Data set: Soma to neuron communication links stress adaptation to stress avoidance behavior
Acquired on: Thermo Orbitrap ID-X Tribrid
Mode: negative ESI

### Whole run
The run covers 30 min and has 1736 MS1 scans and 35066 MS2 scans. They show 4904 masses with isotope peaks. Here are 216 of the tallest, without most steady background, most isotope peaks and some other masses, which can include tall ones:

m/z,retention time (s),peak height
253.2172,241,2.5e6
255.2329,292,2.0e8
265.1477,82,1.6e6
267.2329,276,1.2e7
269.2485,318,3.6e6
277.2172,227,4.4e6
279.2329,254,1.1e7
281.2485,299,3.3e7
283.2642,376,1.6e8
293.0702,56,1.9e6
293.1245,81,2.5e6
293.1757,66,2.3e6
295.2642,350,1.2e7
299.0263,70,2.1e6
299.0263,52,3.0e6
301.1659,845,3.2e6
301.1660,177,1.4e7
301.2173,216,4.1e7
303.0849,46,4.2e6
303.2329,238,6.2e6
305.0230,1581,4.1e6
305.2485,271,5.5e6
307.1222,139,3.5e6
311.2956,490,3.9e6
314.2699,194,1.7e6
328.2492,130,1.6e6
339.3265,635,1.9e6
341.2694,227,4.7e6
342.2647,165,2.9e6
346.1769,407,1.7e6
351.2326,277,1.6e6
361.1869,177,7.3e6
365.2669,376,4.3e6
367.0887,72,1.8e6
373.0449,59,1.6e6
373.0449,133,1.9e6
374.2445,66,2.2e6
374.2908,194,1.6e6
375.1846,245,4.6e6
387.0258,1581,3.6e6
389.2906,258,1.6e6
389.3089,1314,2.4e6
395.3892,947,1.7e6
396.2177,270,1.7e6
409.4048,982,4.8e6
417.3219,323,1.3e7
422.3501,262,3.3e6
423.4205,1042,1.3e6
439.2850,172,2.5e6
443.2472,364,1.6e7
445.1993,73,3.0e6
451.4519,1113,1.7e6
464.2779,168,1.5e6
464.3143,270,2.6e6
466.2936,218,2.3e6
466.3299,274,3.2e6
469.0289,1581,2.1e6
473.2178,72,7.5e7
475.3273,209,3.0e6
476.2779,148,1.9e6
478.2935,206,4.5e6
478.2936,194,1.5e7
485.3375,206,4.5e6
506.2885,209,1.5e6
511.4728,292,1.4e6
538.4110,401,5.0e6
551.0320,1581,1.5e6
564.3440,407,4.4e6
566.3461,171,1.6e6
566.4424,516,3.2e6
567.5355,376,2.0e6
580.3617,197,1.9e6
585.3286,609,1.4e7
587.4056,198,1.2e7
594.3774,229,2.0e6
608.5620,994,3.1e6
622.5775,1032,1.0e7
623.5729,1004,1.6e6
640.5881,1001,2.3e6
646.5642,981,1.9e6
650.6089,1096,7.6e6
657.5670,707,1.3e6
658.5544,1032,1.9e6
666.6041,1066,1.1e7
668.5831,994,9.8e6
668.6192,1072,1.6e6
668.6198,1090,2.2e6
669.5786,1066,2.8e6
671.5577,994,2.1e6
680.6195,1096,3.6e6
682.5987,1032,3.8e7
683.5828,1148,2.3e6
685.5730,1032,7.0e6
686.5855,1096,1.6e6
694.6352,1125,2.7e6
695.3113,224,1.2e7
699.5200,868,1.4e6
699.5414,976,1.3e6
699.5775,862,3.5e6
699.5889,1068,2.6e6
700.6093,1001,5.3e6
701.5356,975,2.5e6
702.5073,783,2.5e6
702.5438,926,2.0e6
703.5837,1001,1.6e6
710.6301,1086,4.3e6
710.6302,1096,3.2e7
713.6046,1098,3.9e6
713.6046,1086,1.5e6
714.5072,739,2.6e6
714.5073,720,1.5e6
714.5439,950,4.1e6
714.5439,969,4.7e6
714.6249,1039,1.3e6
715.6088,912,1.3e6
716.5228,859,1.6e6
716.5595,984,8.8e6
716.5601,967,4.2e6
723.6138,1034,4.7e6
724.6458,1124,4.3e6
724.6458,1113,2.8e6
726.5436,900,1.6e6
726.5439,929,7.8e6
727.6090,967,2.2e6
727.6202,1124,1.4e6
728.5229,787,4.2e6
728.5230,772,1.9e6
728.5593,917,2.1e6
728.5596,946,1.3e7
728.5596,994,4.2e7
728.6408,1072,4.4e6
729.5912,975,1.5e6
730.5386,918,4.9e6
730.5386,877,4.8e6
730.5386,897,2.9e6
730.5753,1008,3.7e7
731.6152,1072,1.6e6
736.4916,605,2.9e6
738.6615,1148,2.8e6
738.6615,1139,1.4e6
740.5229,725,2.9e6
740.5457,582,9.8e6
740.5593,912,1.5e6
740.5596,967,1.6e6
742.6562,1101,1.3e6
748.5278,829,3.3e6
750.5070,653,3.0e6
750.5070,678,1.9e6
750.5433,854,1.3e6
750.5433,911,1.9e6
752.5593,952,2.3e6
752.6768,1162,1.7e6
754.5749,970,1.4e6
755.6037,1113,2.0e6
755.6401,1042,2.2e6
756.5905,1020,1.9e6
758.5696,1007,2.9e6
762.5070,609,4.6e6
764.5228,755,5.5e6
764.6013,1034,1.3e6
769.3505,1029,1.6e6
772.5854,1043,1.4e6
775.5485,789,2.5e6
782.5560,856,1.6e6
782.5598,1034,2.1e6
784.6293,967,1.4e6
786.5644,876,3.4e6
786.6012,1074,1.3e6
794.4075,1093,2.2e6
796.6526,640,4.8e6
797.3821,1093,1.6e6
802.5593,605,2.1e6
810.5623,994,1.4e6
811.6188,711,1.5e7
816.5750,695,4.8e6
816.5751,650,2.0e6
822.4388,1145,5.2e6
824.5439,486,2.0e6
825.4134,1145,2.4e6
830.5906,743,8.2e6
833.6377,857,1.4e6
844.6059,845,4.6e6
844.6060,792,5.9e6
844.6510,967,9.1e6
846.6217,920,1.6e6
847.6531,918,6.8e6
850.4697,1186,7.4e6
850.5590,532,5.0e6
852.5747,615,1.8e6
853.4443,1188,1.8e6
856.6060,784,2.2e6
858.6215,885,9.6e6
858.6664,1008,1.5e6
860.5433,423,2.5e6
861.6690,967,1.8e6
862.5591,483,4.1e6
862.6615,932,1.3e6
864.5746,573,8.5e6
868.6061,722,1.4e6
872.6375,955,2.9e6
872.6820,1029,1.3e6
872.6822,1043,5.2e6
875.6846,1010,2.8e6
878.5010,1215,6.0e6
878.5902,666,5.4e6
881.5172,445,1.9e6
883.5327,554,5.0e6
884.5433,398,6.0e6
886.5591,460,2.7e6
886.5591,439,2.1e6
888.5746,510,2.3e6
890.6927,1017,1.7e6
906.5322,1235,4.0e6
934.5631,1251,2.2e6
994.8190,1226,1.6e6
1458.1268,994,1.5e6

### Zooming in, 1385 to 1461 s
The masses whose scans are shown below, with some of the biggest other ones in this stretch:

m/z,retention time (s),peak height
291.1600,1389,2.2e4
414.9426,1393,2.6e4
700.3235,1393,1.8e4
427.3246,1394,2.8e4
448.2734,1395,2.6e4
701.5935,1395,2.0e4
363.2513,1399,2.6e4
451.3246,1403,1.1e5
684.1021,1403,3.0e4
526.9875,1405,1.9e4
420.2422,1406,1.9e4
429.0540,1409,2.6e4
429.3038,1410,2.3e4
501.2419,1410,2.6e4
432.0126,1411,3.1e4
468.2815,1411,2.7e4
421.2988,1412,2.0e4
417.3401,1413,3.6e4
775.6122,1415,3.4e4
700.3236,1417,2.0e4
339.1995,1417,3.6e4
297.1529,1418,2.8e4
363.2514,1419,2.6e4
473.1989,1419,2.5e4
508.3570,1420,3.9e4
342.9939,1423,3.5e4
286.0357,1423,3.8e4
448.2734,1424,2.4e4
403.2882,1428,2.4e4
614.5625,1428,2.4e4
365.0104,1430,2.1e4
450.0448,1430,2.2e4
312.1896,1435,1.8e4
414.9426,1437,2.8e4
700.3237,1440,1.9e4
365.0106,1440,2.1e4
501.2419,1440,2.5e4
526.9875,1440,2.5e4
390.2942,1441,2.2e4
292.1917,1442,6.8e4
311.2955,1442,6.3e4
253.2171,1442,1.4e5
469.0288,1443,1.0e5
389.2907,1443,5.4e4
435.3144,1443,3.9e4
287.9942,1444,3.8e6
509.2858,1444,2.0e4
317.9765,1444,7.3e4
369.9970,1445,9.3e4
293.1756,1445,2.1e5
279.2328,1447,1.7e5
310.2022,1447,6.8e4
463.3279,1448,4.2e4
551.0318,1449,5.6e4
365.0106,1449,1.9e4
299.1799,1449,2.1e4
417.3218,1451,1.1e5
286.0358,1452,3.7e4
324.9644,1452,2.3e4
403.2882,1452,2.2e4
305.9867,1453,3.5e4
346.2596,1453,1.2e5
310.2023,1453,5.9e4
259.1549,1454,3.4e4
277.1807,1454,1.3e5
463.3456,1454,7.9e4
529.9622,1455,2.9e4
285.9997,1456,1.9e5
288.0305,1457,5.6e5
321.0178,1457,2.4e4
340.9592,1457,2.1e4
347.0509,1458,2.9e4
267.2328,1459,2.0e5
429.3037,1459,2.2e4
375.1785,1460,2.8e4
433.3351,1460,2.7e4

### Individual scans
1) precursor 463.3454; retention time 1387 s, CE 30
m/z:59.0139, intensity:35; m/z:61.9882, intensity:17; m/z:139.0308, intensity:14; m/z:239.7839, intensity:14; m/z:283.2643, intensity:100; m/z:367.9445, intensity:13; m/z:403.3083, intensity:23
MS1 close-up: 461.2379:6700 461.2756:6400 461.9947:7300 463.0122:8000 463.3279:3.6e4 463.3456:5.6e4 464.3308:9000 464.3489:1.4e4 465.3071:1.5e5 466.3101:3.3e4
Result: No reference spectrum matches. Candidate ion formulas, none certain: C25H51O5S-, score 0.17; C27H48N2O2P-, score 0.10.

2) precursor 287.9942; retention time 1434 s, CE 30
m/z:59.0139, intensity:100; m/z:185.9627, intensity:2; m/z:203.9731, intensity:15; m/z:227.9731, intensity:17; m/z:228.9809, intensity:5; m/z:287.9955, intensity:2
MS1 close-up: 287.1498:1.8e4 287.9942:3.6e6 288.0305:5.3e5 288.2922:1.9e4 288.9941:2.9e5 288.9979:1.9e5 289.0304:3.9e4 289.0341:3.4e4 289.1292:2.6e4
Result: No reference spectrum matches. Candidate ion formulas, none certain: C8H8N3O5P2-, score 0.55; C6H11NO8PS-, score 0.23. Top candidate: [M-H]- of C8H9N3O5P2. Under C8H8N3O5P2-: assigned product ions: 227.9731 C6H4N3O3P2-, 203.9731 C4H4N3O3P2-, 59.0139 C2H3O2-. Neutral losses: C2H4O2 to 227.9731.

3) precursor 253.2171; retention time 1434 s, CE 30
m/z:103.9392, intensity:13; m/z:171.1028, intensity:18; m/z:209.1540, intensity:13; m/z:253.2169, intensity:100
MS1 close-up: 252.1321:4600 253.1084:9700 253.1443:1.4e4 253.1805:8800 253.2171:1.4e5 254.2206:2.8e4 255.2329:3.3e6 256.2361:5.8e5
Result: C16H29O2-; most likely C16H30O2 as [M-H]-. No structure assigned.

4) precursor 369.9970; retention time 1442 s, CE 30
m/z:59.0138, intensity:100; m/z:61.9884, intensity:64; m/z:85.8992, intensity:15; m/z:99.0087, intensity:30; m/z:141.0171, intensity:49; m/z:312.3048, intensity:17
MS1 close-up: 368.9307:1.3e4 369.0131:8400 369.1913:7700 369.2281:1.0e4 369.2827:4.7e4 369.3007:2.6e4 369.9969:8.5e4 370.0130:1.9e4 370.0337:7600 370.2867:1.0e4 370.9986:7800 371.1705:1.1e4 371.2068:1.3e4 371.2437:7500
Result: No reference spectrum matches. Formula: undetermined. The spectrum may be mixed.

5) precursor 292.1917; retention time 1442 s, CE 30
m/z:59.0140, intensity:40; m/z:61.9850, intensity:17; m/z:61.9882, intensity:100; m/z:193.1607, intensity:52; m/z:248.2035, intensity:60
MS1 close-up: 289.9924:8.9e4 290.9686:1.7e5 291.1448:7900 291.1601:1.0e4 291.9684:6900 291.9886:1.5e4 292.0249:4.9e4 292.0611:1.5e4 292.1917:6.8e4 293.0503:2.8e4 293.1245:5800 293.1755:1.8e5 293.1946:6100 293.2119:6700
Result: Ion formula probably C17H26NO3-. Another ion of the same compound would help confirm this. Confidence 0.73. The spectrum may be mixed.
Fragment ions:
- 59.0140 C2H3O2-
- 193.1607 C13H21O- (C4H5NO2 lost)

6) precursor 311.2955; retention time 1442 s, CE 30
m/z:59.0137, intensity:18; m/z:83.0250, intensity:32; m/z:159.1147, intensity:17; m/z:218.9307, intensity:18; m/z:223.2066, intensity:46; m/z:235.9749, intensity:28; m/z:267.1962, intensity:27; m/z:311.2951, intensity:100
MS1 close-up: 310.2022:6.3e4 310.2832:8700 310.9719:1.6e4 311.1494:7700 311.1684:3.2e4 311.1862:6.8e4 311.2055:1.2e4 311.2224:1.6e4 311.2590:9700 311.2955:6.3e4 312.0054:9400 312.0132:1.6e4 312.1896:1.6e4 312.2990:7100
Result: C20H39O2-; most likely C20H40O2 as [M-H]-. No structure assigned. The spectrum may be mixed.

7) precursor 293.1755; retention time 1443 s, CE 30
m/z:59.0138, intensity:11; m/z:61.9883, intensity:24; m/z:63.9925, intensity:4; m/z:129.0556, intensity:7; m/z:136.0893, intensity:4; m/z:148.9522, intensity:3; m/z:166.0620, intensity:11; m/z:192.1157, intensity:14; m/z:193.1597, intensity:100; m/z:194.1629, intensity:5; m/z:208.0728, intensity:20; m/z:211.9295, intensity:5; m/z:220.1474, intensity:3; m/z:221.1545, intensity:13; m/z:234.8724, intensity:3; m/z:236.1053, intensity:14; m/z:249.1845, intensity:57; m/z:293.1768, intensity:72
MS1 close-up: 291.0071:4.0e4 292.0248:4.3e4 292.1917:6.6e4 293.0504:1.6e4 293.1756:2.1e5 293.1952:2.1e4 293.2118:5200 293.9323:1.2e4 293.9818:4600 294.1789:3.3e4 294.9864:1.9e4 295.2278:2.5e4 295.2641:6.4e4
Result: Ion formula C17H25O4-; adduct and structure open. This scan alone may not settle the call. Confidence 0.93.
Fragment ions:
- 59.0138 C2H3O2-
- 129.0556 C6H9O3-
- 192.1157 C12H16O2-•
- 193.1597 C13H21O-
- 221.1545 C14H21O2- (C3H4O2 lost)
- 236.1053 C13H16O4-•
- 293.1768 precursor

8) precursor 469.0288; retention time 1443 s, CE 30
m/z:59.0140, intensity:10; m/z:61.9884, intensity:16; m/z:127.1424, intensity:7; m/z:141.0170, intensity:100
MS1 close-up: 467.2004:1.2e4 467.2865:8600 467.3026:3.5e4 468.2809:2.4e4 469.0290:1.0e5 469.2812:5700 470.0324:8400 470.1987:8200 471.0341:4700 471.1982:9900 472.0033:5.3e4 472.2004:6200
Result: Probably not a sample metabolite as such: salt cluster ion, C12H18O12Na5-. Confidence 0.92.

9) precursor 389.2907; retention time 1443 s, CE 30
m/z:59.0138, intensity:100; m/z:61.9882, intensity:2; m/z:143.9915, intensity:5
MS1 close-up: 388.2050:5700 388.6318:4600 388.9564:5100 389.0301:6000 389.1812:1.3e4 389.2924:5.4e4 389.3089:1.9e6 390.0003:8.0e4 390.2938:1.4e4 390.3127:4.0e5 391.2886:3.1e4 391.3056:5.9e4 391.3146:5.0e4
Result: Ion formula probably C21H41O6-. Confidence 0.87. The spectrum may be mixed.
Fragment ions:
- 59.0138 C2H3O2-

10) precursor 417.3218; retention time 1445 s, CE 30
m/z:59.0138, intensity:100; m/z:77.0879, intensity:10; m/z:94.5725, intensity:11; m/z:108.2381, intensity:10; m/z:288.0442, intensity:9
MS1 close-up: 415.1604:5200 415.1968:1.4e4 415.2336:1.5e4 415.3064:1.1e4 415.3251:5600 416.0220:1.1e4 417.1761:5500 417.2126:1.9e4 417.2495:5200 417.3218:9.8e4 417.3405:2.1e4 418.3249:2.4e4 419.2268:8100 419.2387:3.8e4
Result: Ion formula C23H45O6-; adduct and structure open. Confidence 0.98.
Fragment ions:
- 59.0138 C2H3O2-

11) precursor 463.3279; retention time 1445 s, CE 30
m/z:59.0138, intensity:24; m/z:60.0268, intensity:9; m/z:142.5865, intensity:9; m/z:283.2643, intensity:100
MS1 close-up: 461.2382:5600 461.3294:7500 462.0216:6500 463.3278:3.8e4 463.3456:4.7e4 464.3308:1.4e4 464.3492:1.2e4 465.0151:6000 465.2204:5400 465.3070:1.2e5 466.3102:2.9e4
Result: Ion formula C24H47O8-; adduct and structure open. Another ion of the same compound would help confirm this. Confidence 0.90. The spectrum may be mixed.
Fragment ions:
- 59.0138 C2H3O2-
- 283.2643 C18H35O2-

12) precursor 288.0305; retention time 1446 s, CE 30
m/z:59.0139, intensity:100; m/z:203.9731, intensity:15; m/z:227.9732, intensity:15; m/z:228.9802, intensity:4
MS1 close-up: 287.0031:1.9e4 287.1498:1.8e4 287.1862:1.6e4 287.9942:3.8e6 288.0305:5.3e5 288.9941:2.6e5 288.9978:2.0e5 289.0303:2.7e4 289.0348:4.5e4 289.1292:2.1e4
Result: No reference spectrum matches. Candidate ion formulas, none certain: C7H15NO7PS-, score 0.14. The spectrum may be mixed.

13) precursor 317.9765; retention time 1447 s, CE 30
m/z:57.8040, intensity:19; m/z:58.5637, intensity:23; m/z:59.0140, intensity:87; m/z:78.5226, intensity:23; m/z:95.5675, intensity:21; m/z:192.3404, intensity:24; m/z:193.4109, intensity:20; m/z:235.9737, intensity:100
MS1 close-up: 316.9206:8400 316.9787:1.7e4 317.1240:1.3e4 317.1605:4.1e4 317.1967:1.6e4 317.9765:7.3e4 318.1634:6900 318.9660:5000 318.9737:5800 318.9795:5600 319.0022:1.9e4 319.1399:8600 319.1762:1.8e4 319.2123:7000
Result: Probably not a sample metabolite as such: salt cluster ion, C6H11NO8PNaK-. Confidence 0.95.

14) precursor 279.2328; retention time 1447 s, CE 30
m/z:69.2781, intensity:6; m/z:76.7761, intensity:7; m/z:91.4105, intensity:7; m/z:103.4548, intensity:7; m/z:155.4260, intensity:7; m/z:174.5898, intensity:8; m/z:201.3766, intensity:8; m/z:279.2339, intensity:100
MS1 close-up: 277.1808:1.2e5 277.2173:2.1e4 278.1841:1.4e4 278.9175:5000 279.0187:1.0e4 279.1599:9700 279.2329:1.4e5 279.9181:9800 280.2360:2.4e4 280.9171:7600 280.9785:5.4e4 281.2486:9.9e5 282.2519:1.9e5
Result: Ion formula C18H31O2-; adduct and structure open. This scan alone may not settle the call.

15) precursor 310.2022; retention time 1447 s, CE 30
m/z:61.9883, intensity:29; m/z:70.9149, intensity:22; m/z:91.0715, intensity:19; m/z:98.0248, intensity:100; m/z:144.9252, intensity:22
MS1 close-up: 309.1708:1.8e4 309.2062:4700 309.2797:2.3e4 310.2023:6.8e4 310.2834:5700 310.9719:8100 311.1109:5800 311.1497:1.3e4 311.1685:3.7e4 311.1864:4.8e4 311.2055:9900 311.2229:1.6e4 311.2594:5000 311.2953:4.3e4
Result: Ion formula probably C17H28NO4-. Confidence 0.83.
Fragment ions:
- 98.0248 C4H4NO2-

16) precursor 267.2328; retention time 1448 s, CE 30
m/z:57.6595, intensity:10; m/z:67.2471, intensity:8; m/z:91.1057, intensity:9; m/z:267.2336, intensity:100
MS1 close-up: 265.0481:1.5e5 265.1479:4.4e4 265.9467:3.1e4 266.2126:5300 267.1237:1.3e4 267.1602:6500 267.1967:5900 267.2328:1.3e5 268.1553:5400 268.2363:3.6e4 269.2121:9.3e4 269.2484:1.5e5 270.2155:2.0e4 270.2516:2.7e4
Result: Ion formula probably C17H31O2-. This scan alone may not settle the call.

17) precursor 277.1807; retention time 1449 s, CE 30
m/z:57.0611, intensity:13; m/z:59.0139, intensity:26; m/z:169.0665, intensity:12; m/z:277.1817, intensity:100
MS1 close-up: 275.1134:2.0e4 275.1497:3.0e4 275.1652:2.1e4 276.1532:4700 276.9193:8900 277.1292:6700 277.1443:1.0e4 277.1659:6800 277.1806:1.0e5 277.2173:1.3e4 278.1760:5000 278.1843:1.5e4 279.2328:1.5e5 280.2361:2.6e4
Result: Ion formula C17H25O3-; adduct and structure open. Confidence 0.93.
Fragment ions:
- 59.0139 C2H3O2-
- 277.1817 precursor

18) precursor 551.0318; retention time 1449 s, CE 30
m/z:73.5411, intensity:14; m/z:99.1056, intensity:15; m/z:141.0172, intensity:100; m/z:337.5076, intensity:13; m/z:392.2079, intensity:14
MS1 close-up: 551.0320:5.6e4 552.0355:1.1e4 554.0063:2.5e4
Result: Probably not a sample metabolite as such: salt cluster ion, C14H21O14Na6-. This scan alone may not settle the call. Confidence 0.74.

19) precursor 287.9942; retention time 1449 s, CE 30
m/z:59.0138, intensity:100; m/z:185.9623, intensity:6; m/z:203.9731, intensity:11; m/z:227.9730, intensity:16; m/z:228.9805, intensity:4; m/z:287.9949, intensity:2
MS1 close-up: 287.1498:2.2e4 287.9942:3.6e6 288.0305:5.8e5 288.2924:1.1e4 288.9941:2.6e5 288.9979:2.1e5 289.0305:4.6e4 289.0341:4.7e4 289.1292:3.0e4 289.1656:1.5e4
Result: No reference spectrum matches. Candidate ion formulas, none certain: C8H8N3O5P2-, score 0.50. Neutral losses: C2H4O2 to 227.9730.

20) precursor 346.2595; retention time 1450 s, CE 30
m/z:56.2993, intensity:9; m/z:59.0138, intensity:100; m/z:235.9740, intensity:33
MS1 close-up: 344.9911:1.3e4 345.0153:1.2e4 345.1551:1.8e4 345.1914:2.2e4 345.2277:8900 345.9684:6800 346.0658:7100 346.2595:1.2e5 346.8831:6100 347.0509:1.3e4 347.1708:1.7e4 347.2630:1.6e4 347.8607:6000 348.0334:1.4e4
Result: Ion formula probably C18H36NO5-. Confidence 0.69.
Fragment ions:
- 59.0138 C2H3O2-

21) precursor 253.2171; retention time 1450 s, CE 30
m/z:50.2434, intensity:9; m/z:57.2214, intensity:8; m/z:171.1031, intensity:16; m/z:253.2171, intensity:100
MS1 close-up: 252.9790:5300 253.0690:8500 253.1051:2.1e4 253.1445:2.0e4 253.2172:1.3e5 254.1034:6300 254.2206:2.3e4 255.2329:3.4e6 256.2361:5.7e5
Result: Ion formula probably C16H29O2-. This scan alone may not settle the call.

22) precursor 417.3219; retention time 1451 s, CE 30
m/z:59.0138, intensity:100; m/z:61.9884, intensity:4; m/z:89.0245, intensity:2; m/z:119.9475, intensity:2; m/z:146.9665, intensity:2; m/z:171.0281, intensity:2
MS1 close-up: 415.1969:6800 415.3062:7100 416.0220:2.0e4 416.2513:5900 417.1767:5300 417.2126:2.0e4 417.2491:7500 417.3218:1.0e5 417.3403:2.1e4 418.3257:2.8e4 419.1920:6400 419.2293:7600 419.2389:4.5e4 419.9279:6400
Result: Ion formula C23H45O6-; adduct and structure open. Confidence 0.96.
Fragment ions:
- 59.0138 C2H3O2-

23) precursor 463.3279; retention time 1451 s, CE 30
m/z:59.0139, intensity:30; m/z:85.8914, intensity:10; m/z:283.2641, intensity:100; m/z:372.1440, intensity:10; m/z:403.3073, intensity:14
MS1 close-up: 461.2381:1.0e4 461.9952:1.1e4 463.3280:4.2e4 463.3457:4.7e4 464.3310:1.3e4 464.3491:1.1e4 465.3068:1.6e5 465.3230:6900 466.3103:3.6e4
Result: Ion formula probably C24H47O8-. Another ion of the same compound would help confirm this. Confidence 0.86. The spectrum may be mixed.
Fragment ions:
- 59.0139 C2H3O2-
- 283.2641 C18H35O2-
- 403.3073 C22H43O6- (C2H4O2 lost)

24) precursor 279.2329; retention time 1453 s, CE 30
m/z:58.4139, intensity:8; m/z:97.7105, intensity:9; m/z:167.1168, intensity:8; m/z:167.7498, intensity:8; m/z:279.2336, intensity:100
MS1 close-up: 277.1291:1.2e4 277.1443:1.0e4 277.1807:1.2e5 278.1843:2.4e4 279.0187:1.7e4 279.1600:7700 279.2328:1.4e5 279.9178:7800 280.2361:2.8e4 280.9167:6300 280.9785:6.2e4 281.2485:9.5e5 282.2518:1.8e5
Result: Ion formula C18H31O2-; adduct and structure open. This scan alone may not settle the call.

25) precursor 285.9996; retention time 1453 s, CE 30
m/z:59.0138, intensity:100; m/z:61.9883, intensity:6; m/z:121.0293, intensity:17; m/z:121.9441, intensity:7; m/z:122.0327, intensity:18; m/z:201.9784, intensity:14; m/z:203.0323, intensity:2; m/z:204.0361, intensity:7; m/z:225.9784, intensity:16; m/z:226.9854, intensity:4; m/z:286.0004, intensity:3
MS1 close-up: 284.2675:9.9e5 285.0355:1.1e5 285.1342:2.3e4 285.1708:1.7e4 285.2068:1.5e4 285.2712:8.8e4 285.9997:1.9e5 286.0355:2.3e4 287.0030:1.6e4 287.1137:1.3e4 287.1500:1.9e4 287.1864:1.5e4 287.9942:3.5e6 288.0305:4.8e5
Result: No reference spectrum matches. Candidate ion formulas, none certain: C6H10ClN3O6P-, score 0.21. Neutral losses: C2H4O2 to 225.9784.

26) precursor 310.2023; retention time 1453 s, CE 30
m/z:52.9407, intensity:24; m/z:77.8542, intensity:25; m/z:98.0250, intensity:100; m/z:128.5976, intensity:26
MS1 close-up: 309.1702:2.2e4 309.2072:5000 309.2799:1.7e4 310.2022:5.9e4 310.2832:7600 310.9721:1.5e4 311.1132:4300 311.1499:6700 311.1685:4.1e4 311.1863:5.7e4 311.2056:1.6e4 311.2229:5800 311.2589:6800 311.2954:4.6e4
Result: Ion formula C17H28NO4-; adduct and structure open. This scan alone may not settle the call. Confidence 0.91.
Ranked candidates for C17H29NO4 [M-H]-:
- 15% N-[(3S)-2,6-dioxooxan-3-yl]dodecanamide, CCCCCCCCCCCC(=O)NC1CCC(=O)OC1=O
- 85% something else
Fragment ions:
- 98.0250 C4H4NO2-

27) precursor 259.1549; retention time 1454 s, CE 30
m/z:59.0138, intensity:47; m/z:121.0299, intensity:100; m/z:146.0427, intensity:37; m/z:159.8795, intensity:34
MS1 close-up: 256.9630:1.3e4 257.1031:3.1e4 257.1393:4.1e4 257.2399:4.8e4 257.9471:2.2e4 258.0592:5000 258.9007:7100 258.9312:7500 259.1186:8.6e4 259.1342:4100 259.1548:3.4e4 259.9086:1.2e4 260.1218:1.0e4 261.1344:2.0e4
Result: Ion formula C13H23O5-; adduct and structure open. Confidence 0.97.
Fragment ions:
- 59.0138 C2H3O2-
- 121.0299 C7H5O2-

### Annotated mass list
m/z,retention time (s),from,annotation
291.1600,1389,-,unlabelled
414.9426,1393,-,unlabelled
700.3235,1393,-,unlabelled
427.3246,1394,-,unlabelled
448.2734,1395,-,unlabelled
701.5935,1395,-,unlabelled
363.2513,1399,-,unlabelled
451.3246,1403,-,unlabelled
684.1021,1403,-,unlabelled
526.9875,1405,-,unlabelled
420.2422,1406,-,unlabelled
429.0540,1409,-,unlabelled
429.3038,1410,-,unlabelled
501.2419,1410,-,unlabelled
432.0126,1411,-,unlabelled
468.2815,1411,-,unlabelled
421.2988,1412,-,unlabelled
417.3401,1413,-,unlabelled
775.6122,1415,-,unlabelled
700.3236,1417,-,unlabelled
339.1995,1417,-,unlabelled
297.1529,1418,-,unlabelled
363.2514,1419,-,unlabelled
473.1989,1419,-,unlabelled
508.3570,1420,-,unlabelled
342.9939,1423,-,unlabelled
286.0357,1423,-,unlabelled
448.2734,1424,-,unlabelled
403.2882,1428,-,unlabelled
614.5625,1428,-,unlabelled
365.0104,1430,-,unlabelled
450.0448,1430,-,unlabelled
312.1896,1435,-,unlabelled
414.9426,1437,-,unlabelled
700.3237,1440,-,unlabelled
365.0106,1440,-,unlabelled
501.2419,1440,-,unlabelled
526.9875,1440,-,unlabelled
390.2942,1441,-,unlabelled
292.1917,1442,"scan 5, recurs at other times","tentatively C17H26NO3- (the spectrum may be mixed) (perhaps background, or a peak's tail)"
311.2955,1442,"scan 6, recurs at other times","probably C20H40O2 [M-H]- (the spectrum may be mixed) (perhaps background, or a peak's tail)"
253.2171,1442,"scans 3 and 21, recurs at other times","probably C16H30O2 [M-H]- (perhaps background, or a peak's tail)"
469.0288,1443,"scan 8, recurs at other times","probably a salt cluster ion (perhaps background, or a peak's tail)"
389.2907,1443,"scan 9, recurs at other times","tentatively C21H41O6- (the spectrum may be mixed) (perhaps background, or a peak's tail)"
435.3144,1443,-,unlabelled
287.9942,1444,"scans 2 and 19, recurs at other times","unlabelled (perhaps background, or a peak's tail)"
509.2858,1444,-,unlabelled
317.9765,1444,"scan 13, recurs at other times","probably a salt cluster ion (perhaps background, or a peak's tail)"
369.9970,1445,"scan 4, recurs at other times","unlabelled (perhaps background, or a peak's tail)"
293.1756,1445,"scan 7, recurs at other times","probably C17H25O4- (perhaps background, or a peak's tail)"
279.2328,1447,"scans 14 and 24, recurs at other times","probably C18H31O2- (perhaps background, or a peak's tail)"
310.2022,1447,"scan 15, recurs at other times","tentatively C17H28NO4- (perhaps background, or a peak's tail)"
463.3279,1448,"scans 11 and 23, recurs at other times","probably C24H47O8- (the spectrum may be mixed) (perhaps background, or a peak's tail)"
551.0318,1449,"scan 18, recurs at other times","probably a salt cluster ion (perhaps background, or a peak's tail)"
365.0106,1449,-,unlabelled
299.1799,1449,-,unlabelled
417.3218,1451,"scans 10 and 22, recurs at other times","C23H45O6- (perhaps background, or a peak's tail)"
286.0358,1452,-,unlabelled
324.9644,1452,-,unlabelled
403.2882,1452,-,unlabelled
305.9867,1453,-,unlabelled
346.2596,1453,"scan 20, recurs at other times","tentatively C18H36NO5- (perhaps background, or a peak's tail)"
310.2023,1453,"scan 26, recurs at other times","probably C17H28NO4- (perhaps background, or a peak's tail)"
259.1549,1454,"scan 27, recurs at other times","C13H23O5- (perhaps background, or a peak's tail)"
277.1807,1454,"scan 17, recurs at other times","C17H25O3- (perhaps background, or a peak's tail)"
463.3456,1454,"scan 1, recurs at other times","unlabelled (perhaps background, or a peak's tail)"
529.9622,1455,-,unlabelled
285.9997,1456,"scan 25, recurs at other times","unlabelled (perhaps background, or a peak's tail)"
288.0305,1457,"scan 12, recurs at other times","unlabelled (perhaps background, or a peak's tail)"
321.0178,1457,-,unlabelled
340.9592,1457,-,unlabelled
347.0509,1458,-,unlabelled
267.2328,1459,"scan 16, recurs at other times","tentatively C17H31O2- (perhaps background, or a peak's tail)"
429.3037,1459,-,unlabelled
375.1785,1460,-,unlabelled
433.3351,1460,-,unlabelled